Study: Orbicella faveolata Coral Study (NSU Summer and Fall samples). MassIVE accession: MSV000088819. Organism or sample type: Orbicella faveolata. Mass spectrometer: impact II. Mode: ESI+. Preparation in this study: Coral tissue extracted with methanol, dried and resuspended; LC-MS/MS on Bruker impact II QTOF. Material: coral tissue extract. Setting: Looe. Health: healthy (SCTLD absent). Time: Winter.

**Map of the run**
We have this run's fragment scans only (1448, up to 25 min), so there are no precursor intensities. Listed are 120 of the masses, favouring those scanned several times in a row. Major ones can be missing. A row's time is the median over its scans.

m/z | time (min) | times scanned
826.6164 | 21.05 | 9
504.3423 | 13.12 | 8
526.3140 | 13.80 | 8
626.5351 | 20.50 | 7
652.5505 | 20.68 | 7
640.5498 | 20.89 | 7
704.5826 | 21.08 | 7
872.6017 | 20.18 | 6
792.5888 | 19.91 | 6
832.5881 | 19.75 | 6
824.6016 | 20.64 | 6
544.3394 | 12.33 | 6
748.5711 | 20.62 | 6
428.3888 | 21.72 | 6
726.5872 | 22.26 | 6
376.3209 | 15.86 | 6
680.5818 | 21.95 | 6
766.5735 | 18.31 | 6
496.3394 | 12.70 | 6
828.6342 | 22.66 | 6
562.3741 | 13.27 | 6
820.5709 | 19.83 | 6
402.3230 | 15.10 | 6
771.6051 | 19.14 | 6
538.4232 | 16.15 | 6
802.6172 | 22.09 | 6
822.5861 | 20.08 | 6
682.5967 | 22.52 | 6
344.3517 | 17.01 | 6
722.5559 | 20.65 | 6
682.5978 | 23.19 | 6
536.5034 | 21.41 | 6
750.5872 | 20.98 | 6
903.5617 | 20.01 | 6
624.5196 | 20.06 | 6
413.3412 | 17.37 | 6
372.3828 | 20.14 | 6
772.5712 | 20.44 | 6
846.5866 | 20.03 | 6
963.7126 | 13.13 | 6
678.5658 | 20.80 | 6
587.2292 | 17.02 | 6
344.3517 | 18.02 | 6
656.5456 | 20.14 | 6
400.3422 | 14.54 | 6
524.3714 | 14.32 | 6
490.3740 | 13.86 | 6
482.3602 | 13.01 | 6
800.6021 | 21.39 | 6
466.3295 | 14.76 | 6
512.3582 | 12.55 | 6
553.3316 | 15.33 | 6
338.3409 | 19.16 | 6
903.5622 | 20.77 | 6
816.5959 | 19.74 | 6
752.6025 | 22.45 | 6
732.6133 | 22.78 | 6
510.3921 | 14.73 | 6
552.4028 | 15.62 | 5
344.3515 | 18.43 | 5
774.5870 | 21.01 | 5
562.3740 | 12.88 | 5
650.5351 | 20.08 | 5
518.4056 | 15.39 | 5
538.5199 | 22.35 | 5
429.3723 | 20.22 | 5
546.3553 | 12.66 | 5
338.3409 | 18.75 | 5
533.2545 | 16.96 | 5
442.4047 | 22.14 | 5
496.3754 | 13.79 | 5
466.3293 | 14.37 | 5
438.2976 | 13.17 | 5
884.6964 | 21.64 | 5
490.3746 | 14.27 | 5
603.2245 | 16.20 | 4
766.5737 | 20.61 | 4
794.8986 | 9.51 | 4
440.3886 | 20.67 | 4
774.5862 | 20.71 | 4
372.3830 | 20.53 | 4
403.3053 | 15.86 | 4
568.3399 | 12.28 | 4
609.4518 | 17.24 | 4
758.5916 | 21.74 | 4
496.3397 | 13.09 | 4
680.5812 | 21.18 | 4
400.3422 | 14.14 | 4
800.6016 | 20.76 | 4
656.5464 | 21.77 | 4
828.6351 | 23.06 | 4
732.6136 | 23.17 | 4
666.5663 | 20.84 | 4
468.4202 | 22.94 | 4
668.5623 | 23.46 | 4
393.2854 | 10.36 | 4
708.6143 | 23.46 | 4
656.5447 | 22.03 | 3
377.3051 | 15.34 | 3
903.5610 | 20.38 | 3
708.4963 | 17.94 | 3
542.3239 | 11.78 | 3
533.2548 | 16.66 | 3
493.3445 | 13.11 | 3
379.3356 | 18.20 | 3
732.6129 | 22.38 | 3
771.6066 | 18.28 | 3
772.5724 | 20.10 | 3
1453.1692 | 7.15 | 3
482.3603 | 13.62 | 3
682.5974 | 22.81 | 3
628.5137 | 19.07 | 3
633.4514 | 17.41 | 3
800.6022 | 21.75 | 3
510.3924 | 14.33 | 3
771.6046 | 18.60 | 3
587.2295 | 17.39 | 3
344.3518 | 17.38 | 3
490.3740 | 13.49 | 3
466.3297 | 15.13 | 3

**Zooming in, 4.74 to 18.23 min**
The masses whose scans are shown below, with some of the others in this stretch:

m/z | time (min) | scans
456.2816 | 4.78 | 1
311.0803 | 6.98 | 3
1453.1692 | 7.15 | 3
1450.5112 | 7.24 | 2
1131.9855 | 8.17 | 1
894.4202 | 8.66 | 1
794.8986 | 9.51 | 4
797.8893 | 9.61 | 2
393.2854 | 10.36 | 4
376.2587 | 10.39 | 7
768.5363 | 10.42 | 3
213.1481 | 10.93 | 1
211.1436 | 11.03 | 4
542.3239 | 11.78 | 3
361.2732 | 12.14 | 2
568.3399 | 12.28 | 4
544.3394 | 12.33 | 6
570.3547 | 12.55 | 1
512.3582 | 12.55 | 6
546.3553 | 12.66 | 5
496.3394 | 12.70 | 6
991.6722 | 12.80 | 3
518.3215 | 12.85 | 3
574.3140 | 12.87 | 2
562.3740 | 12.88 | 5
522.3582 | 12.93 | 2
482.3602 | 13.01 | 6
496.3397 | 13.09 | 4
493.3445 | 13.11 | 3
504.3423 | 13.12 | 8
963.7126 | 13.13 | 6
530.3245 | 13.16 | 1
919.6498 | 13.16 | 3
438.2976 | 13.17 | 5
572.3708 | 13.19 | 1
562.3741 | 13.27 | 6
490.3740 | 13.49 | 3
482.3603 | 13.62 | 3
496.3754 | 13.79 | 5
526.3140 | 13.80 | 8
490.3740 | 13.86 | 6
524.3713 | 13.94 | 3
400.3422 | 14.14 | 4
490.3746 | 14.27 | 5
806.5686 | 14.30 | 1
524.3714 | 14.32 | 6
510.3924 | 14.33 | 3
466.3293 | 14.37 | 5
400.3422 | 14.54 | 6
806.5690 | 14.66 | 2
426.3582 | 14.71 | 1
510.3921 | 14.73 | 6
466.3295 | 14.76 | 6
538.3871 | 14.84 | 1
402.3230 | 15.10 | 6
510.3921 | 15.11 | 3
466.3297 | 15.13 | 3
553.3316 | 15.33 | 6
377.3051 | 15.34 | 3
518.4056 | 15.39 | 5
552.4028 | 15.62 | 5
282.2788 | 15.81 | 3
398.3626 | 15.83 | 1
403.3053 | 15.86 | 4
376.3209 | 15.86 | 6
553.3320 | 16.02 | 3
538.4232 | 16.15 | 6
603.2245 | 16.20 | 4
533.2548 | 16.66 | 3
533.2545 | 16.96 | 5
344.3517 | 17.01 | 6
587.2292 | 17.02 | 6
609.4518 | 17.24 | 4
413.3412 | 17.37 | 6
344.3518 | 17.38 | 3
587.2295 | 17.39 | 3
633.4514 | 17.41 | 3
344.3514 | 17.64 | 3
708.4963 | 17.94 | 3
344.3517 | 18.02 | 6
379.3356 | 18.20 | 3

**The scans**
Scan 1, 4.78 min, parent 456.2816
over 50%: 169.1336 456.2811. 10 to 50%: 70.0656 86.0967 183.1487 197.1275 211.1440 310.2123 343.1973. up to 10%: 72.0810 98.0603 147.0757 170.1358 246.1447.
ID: Fragment formulas: 211.1440 C11H19N2O2+, 183.1487 C10H19N2O+, 169.1336 C9H17N2O+, 70.0656 C4H8N+. Likely formula C21H37N5O6 ([M+H]+, ion C21H38N5O6+).

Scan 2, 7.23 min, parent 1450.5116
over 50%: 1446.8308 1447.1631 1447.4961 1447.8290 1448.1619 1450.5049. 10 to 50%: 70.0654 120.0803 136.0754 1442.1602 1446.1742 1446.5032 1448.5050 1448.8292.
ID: Small ions: 120.0803 C8H10N+, 70.0654 C4H8N+.

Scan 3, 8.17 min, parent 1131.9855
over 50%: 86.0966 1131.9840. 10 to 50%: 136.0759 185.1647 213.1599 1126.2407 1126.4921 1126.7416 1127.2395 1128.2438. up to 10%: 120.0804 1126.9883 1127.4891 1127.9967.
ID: Small ions: 136.0759 C8H10NO+, 120.0804 C8H10N+, 86.0966 C5H12N+.

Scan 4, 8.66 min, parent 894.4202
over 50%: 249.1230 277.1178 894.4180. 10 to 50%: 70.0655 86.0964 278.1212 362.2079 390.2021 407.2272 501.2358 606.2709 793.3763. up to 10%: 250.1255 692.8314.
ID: Small ions: 86.0964 C5H12N+, 70.0655 C4H8N+.

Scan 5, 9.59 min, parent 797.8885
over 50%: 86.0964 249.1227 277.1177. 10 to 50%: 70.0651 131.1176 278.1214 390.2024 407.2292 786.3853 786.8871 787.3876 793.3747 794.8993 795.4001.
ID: Small ions: 86.0964 C5H12N+, 70.0651 C4H8N+.

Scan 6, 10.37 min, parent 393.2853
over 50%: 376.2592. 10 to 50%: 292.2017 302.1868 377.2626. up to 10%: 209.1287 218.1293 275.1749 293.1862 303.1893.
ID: Fragment formulas: 376.2592 C21H34N3O3+, 293.1862 C16H25N2O3+, 292.2017 C16H26N3O2+. The ion is C21H37N4O3+.

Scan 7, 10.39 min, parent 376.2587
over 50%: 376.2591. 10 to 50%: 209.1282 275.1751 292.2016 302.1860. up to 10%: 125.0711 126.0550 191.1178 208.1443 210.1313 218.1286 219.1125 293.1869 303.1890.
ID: Peaks explained: 292.2016 C16H26N3O2+, 209.1282 C11H17N2O2+. The ion is C21H34N3O3+.

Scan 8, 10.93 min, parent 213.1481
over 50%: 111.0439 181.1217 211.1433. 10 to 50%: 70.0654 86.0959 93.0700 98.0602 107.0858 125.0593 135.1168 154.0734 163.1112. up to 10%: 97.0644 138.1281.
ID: Mass differences fit CH4O to 181.1217. Small ions: 138.1281 C9H16N+, 135.1168 C10H15+, 107.0858 C8H11+, 93.0700 C7H9+.

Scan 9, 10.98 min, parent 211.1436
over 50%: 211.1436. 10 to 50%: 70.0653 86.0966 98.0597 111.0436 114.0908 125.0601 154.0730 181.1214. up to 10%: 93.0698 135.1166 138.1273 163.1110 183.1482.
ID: Fragments: 111.0436 C6H7O2+, 98.0597 C5H8NO+, 86.0966 C5H12N+, 70.0653 C4H8N+. [M+H]+ of C11H18N2O2; probably Cyclo(proline-leucine), CC(C)CC1NC(=O)C2CCCN2C1=O or a near isomer.

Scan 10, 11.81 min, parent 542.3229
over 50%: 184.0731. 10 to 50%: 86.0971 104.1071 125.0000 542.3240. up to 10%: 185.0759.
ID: Fragments: 125.0000 C2H6O4P+, 104.1071 C5H14NO+. LPC 20:5, C28H48NO7P, [M+H]+; lysophosphatidylcholine by its class-specific fragments.

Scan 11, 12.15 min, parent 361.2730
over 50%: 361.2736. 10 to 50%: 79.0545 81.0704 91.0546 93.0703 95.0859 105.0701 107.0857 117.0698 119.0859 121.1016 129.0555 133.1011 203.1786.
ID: Assigned ions: 93.0703 C7H9+, 91.0546 C7H7+, 79.0545 C6H7+. The ion is C23H37O3+.

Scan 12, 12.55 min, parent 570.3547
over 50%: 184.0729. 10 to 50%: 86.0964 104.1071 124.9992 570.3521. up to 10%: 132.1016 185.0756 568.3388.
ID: Lipid: LPC 22:5 (C30H52NO7P, [M+H]+). Double-bond position and branching are not determined.

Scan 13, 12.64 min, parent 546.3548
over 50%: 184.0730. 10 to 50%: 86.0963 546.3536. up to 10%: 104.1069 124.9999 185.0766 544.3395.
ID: Assigned ions: 104.1069 C5H14NO+, 86.0963 C5H12N+. Lipid: LPC 20:3 (C28H52NO7P, [M+H]+). The chain is known only by its carbons and double bonds.

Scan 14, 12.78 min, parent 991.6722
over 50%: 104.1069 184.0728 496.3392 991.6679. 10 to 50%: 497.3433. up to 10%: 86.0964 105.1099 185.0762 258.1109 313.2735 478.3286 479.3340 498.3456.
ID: The ion is C48H101N2O14P2+.

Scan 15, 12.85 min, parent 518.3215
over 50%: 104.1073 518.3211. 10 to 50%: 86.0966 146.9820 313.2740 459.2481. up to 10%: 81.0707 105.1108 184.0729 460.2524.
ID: C24H50NO7P, seen as [M+Na]+: LPC 16:0. The spectrum gives chain length, not branching or attachment site.

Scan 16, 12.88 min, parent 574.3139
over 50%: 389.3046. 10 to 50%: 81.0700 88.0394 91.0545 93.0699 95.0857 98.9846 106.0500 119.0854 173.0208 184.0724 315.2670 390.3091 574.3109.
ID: A weak lead: LPS 22:4, C28H48NO9P, [M+H]+.

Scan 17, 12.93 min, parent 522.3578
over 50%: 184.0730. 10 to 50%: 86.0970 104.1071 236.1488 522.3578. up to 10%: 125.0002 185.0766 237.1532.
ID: Lipid: LPC 18:1 (C26H52NO7P, [M+H]+).

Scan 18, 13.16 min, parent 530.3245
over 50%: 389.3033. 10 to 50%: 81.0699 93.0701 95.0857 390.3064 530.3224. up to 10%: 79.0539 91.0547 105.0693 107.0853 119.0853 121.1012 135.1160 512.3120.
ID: LPE 22:4, C27H48NO7P, [M+H]+; lysophosphatidylethanolamine by its class-specific fragments.

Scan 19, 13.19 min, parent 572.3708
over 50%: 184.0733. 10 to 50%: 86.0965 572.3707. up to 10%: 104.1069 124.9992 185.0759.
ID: Fragments are those of a lysophosphatidylcholine. Mass fits LPC 22:4, C30H54NO7P, as [M+H]+.

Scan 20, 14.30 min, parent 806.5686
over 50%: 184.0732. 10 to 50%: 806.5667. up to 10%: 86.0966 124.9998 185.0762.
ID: Lipid PC 38:6 (C46H80NO8P, [M+H]+); chains and positions are not fixed.

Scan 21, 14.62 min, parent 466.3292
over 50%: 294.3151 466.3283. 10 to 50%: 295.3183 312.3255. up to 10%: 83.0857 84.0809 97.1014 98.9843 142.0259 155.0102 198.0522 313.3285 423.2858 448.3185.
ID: Fragment formulas: 448.3185 C23H47NO5P+, 312.3255 C20H42NO+, 294.3151 C20H40N+, 155.0102 C3H8O5P+, 98.9843 H4O4P+, 84.0809 C5H10N+. Likely formula C23H48NO6P ([M+H]+, ion C23H49NO6P+).
Chance of each structure for C23H48NO6P [M+H]+: CCCCCCCCC=CCCCCCCCCNCCOP(=O)(O)OCC(O)CO (in silico) (0.09); other (0.91)

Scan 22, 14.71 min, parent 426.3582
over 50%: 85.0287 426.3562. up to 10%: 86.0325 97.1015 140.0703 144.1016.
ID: The ion is C25H48NO4+.

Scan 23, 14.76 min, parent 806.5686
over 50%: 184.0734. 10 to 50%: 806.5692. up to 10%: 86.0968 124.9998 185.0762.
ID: Lipid PC 38:6 (C46H80NO8P, [M+H]+); chains and positions are not fixed.

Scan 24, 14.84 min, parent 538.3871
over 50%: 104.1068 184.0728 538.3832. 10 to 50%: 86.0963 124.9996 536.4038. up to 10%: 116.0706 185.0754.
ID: Fragment formulas: 124.9996 C2H6O4P+, 116.0706 C5H10NO2+, 104.1068 C5H14NO+, 86.0963 C5H12N+. LPC 19:0, C27H56NO7P, [M+H]+; lysophosphatidylcholine by its class-specific fragments.

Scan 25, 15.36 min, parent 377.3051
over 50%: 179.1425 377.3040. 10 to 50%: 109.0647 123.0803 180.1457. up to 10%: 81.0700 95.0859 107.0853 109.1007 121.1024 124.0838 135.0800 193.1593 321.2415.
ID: Fragment formulas: 321.2415 C20H33O3+, 179.1425 C12H19O+, 123.0803 C8H11O+, 109.0647 C7H9O+. Best ion formula, uncertain: C24H41O3+.

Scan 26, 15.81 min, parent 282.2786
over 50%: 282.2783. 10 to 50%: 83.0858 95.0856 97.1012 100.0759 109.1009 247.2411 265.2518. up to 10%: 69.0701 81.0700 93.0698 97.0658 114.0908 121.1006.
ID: C18H35NO, seen as [M+H]+: FA 18:1 amide.

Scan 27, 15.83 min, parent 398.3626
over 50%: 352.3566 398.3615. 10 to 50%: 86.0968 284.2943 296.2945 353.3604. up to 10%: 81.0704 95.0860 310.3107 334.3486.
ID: Likely formula C24H47NO3 ([M+H]+, ion C24H48NO3+).

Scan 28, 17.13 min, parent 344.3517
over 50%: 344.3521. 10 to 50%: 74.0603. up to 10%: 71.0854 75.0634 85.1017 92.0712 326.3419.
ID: Likely formula C21H45NO2 ([M+H]+, ion C21H46NO2+).
Chance of each structure for C21H45NO2 [M+H]+: 1-amino-3-octadecoxypropan-2-ol, CCCCCCCCCCCCCCCCCCOCC(O)CN (0.11); 2-amino-3-octadecoxypropan-1-ol, CCCCCCCCCCCCCCCCCCOCC(N)CO (0.04); other (0.85)

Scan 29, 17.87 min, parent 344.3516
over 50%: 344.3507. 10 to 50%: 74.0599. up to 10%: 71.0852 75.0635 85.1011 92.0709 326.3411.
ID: The ion is C21H46NO2+.

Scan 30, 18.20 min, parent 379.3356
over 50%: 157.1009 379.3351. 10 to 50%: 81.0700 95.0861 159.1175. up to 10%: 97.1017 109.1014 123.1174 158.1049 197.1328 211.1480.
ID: Best ion formula, uncertain: C28H43+.
Chance of each structure: Cc1c2c(cc3c1CCC1(C)C3CCC1C(C)CCC(C)C(C)C)CC(O)CC2 as [M+H-H2O]+ (0.07); Cc1c2c(cc3c1CCC1(C)C3CCC1C(C)CCC(C)C(C)C)CCC=C2 as [M+H]+ (0.06); other (0.87)

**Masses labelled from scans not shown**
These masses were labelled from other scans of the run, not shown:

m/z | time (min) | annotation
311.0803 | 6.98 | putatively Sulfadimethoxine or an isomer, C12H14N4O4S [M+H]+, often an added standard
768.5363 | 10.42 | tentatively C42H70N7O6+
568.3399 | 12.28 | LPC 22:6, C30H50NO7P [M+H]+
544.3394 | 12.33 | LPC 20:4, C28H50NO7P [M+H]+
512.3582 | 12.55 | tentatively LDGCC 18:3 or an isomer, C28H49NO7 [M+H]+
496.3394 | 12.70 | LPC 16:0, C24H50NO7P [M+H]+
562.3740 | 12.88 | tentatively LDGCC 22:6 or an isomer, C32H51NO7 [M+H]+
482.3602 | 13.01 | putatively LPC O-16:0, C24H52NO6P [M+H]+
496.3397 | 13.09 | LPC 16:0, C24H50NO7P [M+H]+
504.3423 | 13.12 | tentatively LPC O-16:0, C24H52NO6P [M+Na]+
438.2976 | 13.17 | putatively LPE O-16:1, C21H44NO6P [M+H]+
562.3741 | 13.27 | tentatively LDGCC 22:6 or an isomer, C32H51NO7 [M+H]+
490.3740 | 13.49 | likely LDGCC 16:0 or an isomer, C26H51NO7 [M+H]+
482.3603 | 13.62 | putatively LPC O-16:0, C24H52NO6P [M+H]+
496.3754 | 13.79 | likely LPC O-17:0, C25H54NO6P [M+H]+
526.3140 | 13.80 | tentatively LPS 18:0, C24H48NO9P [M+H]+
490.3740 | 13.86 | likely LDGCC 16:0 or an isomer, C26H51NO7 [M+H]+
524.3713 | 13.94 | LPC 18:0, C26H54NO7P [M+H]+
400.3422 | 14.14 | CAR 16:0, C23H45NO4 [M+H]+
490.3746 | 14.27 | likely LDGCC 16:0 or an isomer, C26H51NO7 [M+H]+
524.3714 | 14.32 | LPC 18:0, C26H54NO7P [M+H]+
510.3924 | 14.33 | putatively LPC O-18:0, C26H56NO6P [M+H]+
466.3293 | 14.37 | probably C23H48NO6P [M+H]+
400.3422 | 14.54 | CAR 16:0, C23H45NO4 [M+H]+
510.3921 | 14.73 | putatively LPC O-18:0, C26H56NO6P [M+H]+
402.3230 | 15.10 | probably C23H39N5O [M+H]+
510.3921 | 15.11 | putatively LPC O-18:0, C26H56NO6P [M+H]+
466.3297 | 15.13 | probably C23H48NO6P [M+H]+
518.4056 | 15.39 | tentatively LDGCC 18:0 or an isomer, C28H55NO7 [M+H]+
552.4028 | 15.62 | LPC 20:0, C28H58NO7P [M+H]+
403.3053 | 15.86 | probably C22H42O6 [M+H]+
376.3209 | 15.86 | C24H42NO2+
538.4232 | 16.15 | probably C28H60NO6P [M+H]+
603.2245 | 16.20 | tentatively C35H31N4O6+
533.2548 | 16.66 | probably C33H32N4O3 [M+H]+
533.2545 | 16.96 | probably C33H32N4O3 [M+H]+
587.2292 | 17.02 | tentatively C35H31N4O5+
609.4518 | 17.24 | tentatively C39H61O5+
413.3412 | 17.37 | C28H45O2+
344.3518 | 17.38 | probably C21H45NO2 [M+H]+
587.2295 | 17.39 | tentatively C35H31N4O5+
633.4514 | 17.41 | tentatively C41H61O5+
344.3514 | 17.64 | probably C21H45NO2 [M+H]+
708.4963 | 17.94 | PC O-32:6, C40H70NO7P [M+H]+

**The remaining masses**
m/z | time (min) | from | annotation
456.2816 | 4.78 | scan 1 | probably C21H37N5O6 [M+H]+
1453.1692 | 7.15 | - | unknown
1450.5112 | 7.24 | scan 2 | unknown
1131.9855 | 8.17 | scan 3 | unknown
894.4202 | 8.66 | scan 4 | unknown
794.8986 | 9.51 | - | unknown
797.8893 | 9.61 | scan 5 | unknown
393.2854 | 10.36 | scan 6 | C21H37N4O3+
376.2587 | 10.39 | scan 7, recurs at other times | C21H34N3O3+ (perhaps background, or a peak's tail)
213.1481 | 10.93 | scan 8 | unknown
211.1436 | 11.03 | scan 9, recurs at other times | likely Cyclo(proline-leucine) or an isomer, C11H18N2O2 [M+H]+ (perhaps background, or a peak's tail)
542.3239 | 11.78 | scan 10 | LPC 20:5, C28H48NO7P [M+H]+
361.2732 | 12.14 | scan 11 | C23H37O3+
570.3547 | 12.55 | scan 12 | LPC 22:5, C30H52NO7P [M+H]+
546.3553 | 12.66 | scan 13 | LPC 20:3, C28H52NO7P [M+H]+
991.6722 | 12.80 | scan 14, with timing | probably [2M+H]+ of the molecule that gives 518.3215 (putatively LPC 16:0)
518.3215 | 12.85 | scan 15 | putatively LPC 16:0, C24H50NO7P [M+Na]+
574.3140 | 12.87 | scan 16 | tentatively LPS 22:4, C28H48NO9P [M+H]+
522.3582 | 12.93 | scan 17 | LPC 18:1, C26H52NO7P [M+H]+
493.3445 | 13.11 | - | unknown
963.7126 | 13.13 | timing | probably [2M+H]+ of the molecule that gives 504.3423 (tentatively LPC O-16:0)
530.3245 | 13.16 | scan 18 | LPE 22:4, C27H48NO7P [M+H]+
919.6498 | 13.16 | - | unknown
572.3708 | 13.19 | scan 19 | LPC 22:4, C30H54NO7P [M+H]+
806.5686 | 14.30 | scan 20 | PC 38:6, C46H80NO8P [M+H]+
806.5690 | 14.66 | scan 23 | PC 38:6, C46H80NO8P [M+H]+
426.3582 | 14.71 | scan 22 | C25H48NO4+
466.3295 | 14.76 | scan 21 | probably C23H48NO6P [M+H]+
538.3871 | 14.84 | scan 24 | LPC 19:0, C27H56NO7P [M+H]+
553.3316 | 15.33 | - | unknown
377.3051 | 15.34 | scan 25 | tentatively C24H41O3+
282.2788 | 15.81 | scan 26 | putatively FA 18:1 amide, C18H35NO [M+H]+, usually a lab contaminant
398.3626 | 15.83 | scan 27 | probably C24H47NO3 [M+H]+
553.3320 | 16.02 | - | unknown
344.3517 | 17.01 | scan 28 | probably C21H45NO2 [M+H]+
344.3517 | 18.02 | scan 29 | C21H46NO2+
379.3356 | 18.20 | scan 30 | tentatively C28H43+

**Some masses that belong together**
- At 12.85 min, 2 masses probably come from one molecule, putatively LPC 16:0 (C24H50NO7P): 518.3215 [M+Na]+ and 991.6722 [2M+H]+.
- At 13.12 min, 2 masses probably come from one molecule, tentatively LPC O-16:0 (C24H52NO6P): 504.3423 [M+Na]+ and 963.7126 [2M+H]+.